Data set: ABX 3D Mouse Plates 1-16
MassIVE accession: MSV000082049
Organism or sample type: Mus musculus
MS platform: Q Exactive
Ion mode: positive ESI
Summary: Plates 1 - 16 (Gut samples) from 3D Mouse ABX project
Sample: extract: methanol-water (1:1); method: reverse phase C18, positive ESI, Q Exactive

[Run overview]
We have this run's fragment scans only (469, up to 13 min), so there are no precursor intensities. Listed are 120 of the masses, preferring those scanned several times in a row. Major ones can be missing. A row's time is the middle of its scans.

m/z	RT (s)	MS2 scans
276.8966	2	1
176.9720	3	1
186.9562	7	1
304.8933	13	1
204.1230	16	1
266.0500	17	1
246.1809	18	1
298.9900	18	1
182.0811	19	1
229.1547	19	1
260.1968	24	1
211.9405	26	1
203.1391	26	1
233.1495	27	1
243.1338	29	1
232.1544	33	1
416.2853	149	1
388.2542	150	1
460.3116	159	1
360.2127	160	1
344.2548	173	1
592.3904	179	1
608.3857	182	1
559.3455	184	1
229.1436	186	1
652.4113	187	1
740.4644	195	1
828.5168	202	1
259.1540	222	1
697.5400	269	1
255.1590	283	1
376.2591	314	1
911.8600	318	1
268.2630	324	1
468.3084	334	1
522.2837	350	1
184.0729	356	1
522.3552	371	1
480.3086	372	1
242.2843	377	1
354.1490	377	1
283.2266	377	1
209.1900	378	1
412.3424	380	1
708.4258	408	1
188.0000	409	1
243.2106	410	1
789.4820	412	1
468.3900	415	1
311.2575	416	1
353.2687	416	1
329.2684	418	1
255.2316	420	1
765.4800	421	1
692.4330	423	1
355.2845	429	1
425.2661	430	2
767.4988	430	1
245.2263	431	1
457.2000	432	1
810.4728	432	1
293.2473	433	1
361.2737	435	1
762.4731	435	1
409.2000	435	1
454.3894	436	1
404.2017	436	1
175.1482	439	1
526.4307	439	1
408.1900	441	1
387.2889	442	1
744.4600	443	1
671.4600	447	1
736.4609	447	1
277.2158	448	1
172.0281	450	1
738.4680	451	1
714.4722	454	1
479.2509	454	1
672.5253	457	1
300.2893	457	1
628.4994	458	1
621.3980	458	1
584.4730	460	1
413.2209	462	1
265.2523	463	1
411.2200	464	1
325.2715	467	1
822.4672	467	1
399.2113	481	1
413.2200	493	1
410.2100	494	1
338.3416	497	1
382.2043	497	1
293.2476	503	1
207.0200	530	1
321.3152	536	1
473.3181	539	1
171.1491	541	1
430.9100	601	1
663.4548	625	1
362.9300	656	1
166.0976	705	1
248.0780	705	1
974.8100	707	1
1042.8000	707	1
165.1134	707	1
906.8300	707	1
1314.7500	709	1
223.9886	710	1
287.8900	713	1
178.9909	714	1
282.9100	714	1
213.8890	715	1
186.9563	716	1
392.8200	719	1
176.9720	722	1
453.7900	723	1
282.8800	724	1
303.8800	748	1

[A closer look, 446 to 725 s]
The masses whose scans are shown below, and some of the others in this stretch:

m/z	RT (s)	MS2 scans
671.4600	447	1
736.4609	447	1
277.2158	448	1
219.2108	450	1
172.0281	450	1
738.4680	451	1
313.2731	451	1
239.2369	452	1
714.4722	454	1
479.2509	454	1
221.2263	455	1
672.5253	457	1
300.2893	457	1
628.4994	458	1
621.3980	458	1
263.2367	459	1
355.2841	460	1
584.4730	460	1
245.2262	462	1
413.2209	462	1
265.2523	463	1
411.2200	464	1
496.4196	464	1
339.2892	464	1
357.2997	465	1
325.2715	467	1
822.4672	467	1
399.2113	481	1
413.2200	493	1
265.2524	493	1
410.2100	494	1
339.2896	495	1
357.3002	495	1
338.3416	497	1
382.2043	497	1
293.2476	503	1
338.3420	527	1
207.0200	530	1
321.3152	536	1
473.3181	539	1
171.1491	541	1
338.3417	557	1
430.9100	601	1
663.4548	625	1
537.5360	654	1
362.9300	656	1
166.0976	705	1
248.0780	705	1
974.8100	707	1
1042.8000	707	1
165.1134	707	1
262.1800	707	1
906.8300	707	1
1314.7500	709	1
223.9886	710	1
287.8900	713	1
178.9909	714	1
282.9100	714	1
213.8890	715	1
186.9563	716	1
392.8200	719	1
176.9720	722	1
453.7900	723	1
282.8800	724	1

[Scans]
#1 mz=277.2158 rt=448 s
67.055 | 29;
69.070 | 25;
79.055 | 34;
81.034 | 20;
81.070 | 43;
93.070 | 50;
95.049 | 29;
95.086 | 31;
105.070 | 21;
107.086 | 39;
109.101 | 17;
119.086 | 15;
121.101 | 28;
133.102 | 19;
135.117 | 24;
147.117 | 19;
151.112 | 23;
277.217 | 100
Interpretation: The ion is C18H29O2+.
Annotated peaks:
67.055: C5H7+
69.070: C5H9+
79.055: C6H7+
81.034: C5H5O+
81.070: C6H9+
93.070: C7H9+
95.049: C6H7O+
95.086: C7H11+
105.070: C8H9+
107.086: C8H11+
109.101: C8H13+
119.086: C9H11+
121.101: C9H13+
133.102: C10H13+
135.117: C10H15+
147.117: C11H15+
151.112: C10H15O+
277.217: C18H29O2+ precursor

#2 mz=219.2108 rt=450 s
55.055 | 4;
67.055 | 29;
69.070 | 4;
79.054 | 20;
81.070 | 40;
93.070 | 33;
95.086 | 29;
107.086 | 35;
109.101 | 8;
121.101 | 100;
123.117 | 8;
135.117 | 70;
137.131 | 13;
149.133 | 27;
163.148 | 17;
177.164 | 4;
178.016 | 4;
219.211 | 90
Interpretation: The ion is C16H27+.
Annotated peaks:
55.055: C4H7+
67.055: C5H7+
69.070: C5H9+
79.054: C6H7+
81.070: C6H9+
93.070: C7H9+
95.086: C7H11+
107.086: C8H11+
109.101: C8H13+
121.101: C9H13+ (loss of C7H14)
123.117: C9H15+ (loss of C7H12)
135.117: C10H15+ (loss of C6H12)
149.133: C11H17+ (loss of C5H10)
163.148: C12H19+ (loss of C4H8)
177.164: C13H21+ (loss of C3H6)
219.211: C16H27+ precursor

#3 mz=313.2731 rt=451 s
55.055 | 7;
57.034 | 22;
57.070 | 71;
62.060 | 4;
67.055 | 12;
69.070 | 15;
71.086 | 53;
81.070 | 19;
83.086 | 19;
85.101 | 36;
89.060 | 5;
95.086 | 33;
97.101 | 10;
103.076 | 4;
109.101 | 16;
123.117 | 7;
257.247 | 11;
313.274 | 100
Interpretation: The ion is C19H37O3+. Class: Glycerolipids.
Annotated peaks:
55.055: C4H7+
57.034: C3H5O+
57.070: C4H9+
67.055: C5H7+
69.070: C5H9+
71.086: C5H11+
81.070: C6H9+
83.086: C6H11+
85.101: C6H13+
95.086: C7H11+
97.101: C7H13+
103.076: C5H11O2+
109.101: C8H13+
123.117: C9H15+
257.247: C16H33O2+ (loss of C3H4O)
313.274: C19H37O3+ precursor

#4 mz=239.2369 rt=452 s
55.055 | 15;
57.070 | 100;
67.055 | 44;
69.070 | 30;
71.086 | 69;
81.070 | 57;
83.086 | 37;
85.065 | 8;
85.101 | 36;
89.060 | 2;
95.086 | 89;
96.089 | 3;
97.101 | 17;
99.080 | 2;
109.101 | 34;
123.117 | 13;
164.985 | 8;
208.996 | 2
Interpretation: The ion is C16H31O+. Class: Fatty Acyls.
Annotated peaks:
55.055: C4H7+
57.070: C4H9+
67.055: C5H7+
69.070: C5H9+
71.086: C5H11+
81.070: C6H9+
83.086: C6H11+
85.065: C5H9O+
85.101: C6H13+
95.086: C7H11+
97.101: C7H13+
109.101: C8H13+
123.117: C9H15+

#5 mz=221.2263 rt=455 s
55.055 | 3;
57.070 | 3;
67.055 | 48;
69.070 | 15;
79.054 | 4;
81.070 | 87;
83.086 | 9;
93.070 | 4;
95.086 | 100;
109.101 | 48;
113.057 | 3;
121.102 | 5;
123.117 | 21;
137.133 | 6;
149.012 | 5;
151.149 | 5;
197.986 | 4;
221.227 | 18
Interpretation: The ion is C16H29+.
Annotated peaks:
67.055: C5H7+
69.070: C5H9+
81.070: C6H9+
83.086: C6H11+
93.070: C7H9+
95.086: C7H11+
109.101: C8H13+
121.102: C9H13+
123.117: C9H15+ (loss of C7H14)
137.133: C10H17+ (loss of C6H12)
151.149: C11H19+ (loss of C5H10)
221.227: C16H29+ precursor

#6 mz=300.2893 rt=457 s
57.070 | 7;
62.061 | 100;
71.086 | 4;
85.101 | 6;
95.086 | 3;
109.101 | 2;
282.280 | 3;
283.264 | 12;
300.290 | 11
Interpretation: [M+H]+, C18H37NO2, CCCCCCCCCCCCCCCC(=O)NCCO, Palmitoylethanolamide [level 2] In shorthand, NAE 16:0. Branching and double-bond position are not determined by this spectrum. (Organic acids and derivatives > Carboximidic acids and derivatives).
Annotated peaks:
57.070: C4H9+
62.061: C2H8NO+
71.086: C5H11+
85.101: C6H13+
95.086: C7H11+
109.101: C8H13+
282.280: C18H36NO+ (loss of H2O)
283.264: C18H35O2+ (loss of NH3)
300.290: C18H38NO2+ precursor

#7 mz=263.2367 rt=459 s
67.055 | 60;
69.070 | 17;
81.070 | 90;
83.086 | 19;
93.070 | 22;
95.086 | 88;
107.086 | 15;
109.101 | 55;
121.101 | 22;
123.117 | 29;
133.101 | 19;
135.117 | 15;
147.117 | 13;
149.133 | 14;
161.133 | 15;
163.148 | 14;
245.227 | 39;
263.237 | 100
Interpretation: The ion is C18H31O+. Class: Fatty Acyls.
Annotated peaks:
67.055: C5H7+
69.070: C5H9+
81.070: C6H9+
83.086: C6H11+
93.070: C7H9+
95.086: C7H11+
107.086: C8H11+
109.101: C8H13+
121.101: C9H13+
123.117: C9H15+
133.101: C10H13+
135.117: C10H15+
147.117: C11H15+
149.133: C11H17+
161.133: C12H17+
163.148: C12H19+
245.227: C18H29+ (loss of H2O)
263.237: C18H31O+ precursor

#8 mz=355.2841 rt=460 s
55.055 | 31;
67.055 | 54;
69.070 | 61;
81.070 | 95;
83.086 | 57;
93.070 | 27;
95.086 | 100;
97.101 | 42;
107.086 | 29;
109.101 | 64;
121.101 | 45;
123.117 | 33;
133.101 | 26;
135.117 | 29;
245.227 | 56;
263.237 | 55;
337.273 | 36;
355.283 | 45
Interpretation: C21H39O4+; most likely C21H38O4 as [M+H]+. No structure assigned. Class: Fatty Acyls.
Annotated peaks:
55.055: C4H7+
67.055: C5H7+
69.070: C5H9+
81.070: C6H9+
83.086: C6H11+
93.070: C7H9+
95.086: C7H11+
97.101: C7H13+
107.086: C8H11+
109.101: C8H13+
121.101: C9H13+
123.117: C9H15+
133.101: C10H13+
135.117: C10H15+
245.227: C18H29+
263.237: C18H31O+ (loss of C3H8O3)
337.273: C21H37O3+ (loss of H2O)
355.283: C21H39O4+ precursor

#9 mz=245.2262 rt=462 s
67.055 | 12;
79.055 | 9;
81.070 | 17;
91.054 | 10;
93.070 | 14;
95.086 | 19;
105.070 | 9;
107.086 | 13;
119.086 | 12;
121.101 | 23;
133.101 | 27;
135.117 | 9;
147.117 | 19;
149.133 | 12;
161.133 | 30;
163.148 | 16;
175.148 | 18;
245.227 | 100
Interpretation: The ion is C18H29+. May be an in-source fragment.
Annotated peaks:
67.055: C5H7+
79.055: C6H7+
81.070: C6H9+
91.054: C7H7+
93.070: C7H9+
95.086: C7H11+
105.070: C8H9+
107.086: C8H11+
119.086: C9H11+
121.101: C9H13+
133.101: C10H13+
135.117: C10H15+
147.117: C11H15+ (loss of C7H14)
149.133: C11H17+ (loss of C7H12)
161.133: C12H17+ (loss of C6H12)
163.148: C12H19+ (loss of C6H10)
175.148: C13H19+ (loss of C5H10)
245.227: C18H29+ precursor

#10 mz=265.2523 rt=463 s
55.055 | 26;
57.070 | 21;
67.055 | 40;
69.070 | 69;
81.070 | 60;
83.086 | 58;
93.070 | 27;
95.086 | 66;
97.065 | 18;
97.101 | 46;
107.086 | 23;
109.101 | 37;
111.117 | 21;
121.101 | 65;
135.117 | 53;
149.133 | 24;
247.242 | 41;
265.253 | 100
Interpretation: The ion is C18H33O+. Class: Fatty Acyls.
Annotated peaks:
55.055: C4H7+
57.070: C4H9+
67.055: C5H7+
69.070: C5H9+
81.070: C6H9+
83.086: C6H11+
93.070: C7H9+
95.086: C7H11+
97.065: C6H9O+
97.101: C7H13+
107.086: C8H11+
109.101: C8H13+
111.117: C8H15+
121.101: C9H13+
135.117: C10H15+
149.133: C11H17+
247.242: C18H31+ (loss of H2O)
265.253: C18H33O+ precursor

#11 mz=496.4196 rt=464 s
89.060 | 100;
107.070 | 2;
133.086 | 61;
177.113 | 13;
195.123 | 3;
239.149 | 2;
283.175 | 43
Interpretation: C26H58NO7+; most likely C26H54O7 as [M+NH4]+. No structure assigned. Class: Organooxygen compounds.
Annotated peaks:
283.175: C12H27O7+

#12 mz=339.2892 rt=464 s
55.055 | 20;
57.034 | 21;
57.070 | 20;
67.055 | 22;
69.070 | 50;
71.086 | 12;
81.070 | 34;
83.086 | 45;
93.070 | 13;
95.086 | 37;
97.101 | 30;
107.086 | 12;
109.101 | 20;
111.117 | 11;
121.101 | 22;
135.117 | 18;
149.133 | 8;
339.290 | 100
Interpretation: The ion is C21H39O3+. Class: Glycerolipids.
Annotated peaks:
55.055: C4H7+
57.034: C3H5O+
57.070: C4H9+
67.055: C5H7+
69.070: C5H9+
71.086: C5H11+
81.070: C6H9+
83.086: C6H11+
93.070: C7H9+
95.086: C7H11+
97.101: C7H13+
107.086: C8H11+
109.101: C8H13+
111.117: C8H15+
121.101: C9H13+
135.117: C10H15+
149.133: C11H17+
339.290: C21H39O3+ precursor

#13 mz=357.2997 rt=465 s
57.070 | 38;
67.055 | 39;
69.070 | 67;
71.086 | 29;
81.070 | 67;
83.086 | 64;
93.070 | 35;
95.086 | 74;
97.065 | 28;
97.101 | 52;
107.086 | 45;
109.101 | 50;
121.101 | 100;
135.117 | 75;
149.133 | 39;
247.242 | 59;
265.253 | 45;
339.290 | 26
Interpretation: A weak lead: MG 18:1, C21H40O4, [M+H]+.
Annotated peaks:
57.070: C4H9+
67.055: C5H7+
69.070: C5H9+
71.086: C5H11+
81.070: C6H9+
83.086: C6H11+
93.070: C7H9+
95.086: C7H11+
97.065: C6H9O+
97.101: C7H13+
107.086: C8H11+
109.101: C8H13+
121.101: C9H13+
135.117: C10H15+
149.133: C11H17+
247.242: C18H31+
265.253: C18H33O+ (loss of C3H8O3)
339.290: C21H39O3+ (loss of H2O)

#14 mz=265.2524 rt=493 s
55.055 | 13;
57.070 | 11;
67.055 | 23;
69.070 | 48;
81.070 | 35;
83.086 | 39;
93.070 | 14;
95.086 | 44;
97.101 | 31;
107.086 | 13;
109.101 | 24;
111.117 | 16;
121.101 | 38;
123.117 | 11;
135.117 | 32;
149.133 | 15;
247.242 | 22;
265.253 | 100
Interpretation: The ion is C18H33O+. Class: Fatty Acyls.
Annotated peaks:
55.055: C4H7+
57.070: C4H9+
67.055: C5H7+
69.070: C5H9+
81.070: C6H9+
83.086: C6H11+
93.070: C7H9+
95.086: C7H11+
97.101: C7H13+
107.086: C8H11+
109.101: C8H13+
111.117: C8H15+
121.101: C9H13+
123.117: C9H15+
135.117: C10H15+
149.133: C11H17+
247.242: C18H31+ (loss of H2O)
265.253: C18H33O+ precursor

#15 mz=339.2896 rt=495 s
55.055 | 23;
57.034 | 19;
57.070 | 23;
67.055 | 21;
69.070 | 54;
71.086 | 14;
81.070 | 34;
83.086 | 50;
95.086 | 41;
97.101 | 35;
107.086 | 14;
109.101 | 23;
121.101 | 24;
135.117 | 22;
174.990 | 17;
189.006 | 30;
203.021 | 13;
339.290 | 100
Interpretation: The ion is C21H39O3+. Class: Glycerolipids.
Annotated peaks:
55.055: C4H7+
57.034: C3H5O+
57.070: C4H9+
67.055: C5H7+
69.070: C5H9+
71.086: C5H11+
81.070: C6H9+
83.086: C6H11+
95.086: C7H11+
97.101: C7H13+
107.086: C8H11+
109.101: C8H13+
121.101: C9H13+
135.117: C10H15+
339.290: C21H39O3+ precursor

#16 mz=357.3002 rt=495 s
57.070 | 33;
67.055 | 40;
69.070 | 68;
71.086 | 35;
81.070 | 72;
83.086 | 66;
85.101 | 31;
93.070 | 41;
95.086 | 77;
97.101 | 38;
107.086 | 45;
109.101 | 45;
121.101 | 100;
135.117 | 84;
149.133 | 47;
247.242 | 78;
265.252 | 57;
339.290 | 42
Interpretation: A weak lead: MG 18:1, C21H40O4, [M+H]+.
Annotated peaks:
57.070: C4H9+
67.055: C5H7+
69.070: C5H9+
71.086: C5H11+
81.070: C6H9+
83.086: C6H11+
85.101: C6H13+
93.070: C7H9+
95.086: C7H11+
97.101: C7H13+
107.086: C8H11+
109.101: C8H13+
121.101: C9H13+
135.117: C10H15+
149.133: C11H17+
247.242: C18H31+
265.252: C18H33O+ (loss of C3H8O3)
339.290: C21H39O3+ (loss of H2O)

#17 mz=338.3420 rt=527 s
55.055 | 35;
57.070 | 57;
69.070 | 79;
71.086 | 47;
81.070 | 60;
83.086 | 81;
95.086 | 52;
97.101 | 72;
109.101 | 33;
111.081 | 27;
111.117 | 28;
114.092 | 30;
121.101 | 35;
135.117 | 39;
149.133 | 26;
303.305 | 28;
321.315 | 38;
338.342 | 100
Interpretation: Lipid FA 22:1 amide (C22H43NO, [M+H]+), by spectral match. Belongs to fatty acid amide.
Annotated peaks:
55.055: C4H7+
57.070: C4H9+
69.070: C5H9+
71.086: C5H11+
81.070: C6H9+
83.086: C6H11+
95.086: C7H11+
97.101: C7H13+
109.101: C8H13+
111.081: C7H11O+
111.117: C8H15+
114.092: C6H12NO+
121.101: C9H13+
135.117: C10H15+
149.133: C11H17+
303.305: C22H39+ (loss of H2O + NH3)
321.315: C22H41O+ (loss of NH3)
338.342: C22H44NO+ precursor

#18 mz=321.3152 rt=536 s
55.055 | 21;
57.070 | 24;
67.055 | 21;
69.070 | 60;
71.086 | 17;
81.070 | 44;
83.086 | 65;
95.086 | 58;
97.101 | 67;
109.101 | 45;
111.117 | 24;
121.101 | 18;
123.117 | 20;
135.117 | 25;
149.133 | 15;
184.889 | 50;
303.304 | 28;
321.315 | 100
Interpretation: The ion is C22H41O+. Class: Fatty Acyls.
Annotated peaks:
55.055: C4H7+
57.070: C4H9+
67.055: C5H7+
69.070: C5H9+
71.086: C5H11+
81.070: C6H9+
83.086: C6H11+
95.086: C7H11+
97.101: C7H13+
109.101: C8H13+
111.117: C8H15+
121.101: C9H13+
123.117: C9H15+
135.117: C10H15+
149.133: C11H17+
303.304: C22H39+ (loss of H2O)
321.315: C22H41O+ precursor

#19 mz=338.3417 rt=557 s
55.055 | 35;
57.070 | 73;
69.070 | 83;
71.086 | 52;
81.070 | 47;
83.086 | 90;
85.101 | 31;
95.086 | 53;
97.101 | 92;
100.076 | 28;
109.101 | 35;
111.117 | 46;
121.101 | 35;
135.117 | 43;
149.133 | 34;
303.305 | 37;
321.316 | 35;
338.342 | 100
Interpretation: Lipid FA 22:1 amide (C22H43NO, [M+H]+), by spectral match. Double-bond position and branching are not determined. Class: fatty acid amide.
Annotated peaks:
55.055: C4H7+
57.070: C4H9+
69.070: C5H9+
71.086: C5H11+
81.070: C6H9+
83.086: C6H11+
85.101: C6H13+
95.086: C7H11+
97.101: C7H13+
100.076: C5H10NO+
109.101: C8H13+
111.117: C8H15+
121.101: C9H13+
135.117: C10H15+
149.133: C11H17+
303.305: C22H39+ (loss of H2O + NH3)
321.316: C22H41O+ (loss of NH3)
338.342: C22H44NO+ precursor

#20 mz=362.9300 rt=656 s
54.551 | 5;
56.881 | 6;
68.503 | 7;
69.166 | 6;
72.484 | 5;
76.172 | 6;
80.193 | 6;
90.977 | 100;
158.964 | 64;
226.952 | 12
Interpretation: Likely salt cluster ion.

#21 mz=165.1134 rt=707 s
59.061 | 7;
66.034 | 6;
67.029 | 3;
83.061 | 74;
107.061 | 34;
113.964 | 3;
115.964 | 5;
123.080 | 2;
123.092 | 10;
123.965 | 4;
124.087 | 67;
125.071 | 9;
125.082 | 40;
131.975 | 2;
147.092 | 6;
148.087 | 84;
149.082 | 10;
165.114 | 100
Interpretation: The ion is C8H13N4+.
Annotated peaks:
59.061: C2H7N2+
66.034: C4H4N+ (loss of C4H9N3)
83.061: C4H7N2+ (loss of C4H6N2)
107.061: C6H7N2+ (loss of C2H6N2)
123.092: C7H11N2+ (loss of CH2N2)
124.087: C6H10N3+ (loss of C2H3N)
125.082: C5H9N4+ (loss of C3H4)
148.087: C8H10N3+ (loss of NH3)
149.082: C7H9N4+ (loss of CH4)
165.114: C8H13N4+ precursor

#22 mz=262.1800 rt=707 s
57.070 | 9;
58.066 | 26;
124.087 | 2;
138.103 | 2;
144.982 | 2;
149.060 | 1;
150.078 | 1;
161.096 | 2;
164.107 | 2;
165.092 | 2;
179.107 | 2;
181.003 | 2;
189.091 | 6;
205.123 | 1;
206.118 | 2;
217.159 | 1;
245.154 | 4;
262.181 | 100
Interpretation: The ion is C16H24NO2+.
Annotated peaks:
57.070: C4H9+
58.066: C3H8N+
161.096: C11H13O+
164.107: C10H14NO+ (loss of C6H10O)
165.092: C10H13O2+ (loss of C6H11N)
179.107: C11H15O2+ (loss of C5H9N)
189.091: C12H13O2+ (loss of C4H11N)
206.118: C12H16NO2+ (loss of C4H8)
245.154: C16H21O2+ (loss of NH3)
262.181: C16H24NO2+ precursor

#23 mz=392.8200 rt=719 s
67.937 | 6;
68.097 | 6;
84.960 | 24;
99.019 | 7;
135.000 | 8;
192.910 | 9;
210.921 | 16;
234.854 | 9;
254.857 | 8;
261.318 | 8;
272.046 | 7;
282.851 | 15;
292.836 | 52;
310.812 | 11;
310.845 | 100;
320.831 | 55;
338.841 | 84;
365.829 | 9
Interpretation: Likely inorganic or metal-containing ion.

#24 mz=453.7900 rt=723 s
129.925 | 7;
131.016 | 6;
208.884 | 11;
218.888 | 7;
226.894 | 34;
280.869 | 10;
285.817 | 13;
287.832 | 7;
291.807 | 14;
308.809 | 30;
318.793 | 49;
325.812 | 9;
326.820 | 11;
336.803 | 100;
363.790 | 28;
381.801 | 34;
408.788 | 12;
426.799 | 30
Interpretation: Likely inorganic or metal-containing ion.

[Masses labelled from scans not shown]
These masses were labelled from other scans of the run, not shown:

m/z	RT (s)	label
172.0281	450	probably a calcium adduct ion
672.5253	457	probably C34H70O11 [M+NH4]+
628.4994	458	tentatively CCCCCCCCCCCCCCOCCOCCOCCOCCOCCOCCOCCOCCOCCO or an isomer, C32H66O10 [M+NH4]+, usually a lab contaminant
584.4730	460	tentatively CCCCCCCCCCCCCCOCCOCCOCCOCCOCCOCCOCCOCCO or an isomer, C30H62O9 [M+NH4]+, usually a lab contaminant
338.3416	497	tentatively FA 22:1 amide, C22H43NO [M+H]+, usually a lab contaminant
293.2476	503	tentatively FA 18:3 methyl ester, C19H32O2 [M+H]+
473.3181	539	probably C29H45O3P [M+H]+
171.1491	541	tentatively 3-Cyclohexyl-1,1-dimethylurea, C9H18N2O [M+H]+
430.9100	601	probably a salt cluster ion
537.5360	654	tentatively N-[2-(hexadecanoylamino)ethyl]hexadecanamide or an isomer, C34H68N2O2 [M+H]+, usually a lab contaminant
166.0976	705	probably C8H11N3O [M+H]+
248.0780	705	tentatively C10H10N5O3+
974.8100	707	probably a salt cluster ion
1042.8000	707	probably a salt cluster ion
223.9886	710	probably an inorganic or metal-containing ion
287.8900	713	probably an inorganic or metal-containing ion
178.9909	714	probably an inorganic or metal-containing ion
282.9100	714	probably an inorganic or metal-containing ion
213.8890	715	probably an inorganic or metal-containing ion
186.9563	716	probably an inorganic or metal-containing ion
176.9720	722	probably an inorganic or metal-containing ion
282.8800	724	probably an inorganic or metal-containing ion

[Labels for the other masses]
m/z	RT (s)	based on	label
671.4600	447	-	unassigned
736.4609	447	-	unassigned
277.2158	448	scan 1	C18H29O2+
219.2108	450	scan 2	C16H27+
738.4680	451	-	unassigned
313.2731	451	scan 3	C19H37O3+
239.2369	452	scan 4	C16H31O+
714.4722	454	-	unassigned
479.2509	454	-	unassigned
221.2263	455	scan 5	C16H29+
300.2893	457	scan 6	putatively Palmitoylethanolamide or an isomer, C18H37NO2 [M+H]+
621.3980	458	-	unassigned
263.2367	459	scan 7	C18H31O+
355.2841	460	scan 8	probably C21H38O4 [M+H]+
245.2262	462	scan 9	C18H29+
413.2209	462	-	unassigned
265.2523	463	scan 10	C18H33O+
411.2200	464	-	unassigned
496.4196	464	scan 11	probably C26H54O7 [M+NH4]+
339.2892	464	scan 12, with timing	probably [M+H-H2O]+ of the molecule that gives 357.2997 (tentatively MG 18:1)
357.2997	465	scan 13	tentatively MG 18:1, C21H40O4 [M+H]+
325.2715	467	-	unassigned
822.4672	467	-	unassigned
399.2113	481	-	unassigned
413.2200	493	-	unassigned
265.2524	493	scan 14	C18H33O+
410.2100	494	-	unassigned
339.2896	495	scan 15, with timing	probably [M+H-H2O]+ of the molecule that gives 357.3002 (tentatively MG 18:1)
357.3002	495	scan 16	tentatively MG 18:1, C21H40O4 [M+H]+
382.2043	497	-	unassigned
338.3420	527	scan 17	putatively FA 22:1 amide, C22H43NO [M+H]+, usually a lab contaminant
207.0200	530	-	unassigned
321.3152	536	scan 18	C22H41O+
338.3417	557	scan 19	putatively FA 22:1 amide, C22H43NO [M+H]+, usually a lab contaminant
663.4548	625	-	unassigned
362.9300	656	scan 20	probably a salt cluster ion
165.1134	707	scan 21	C8H13N4+
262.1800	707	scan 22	C16H24NO2+
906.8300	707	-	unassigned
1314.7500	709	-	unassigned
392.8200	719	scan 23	probably an inorganic or metal-containing ion
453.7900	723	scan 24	probably an inorganic or metal-containing ion

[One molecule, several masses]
- At 465 s, 2 masses probably come from one molecule, tentatively MG 18:1 (C21H40O4): 357.2997 [M+H]+ and 339.2892 [M+H-H2O]+.
- At 495 s, 2 masses probably come from one molecule, tentatively MG 18:1 (C21H40O4): 357.3002 [M+H]+ and 339.2896 [M+H-H2O]+.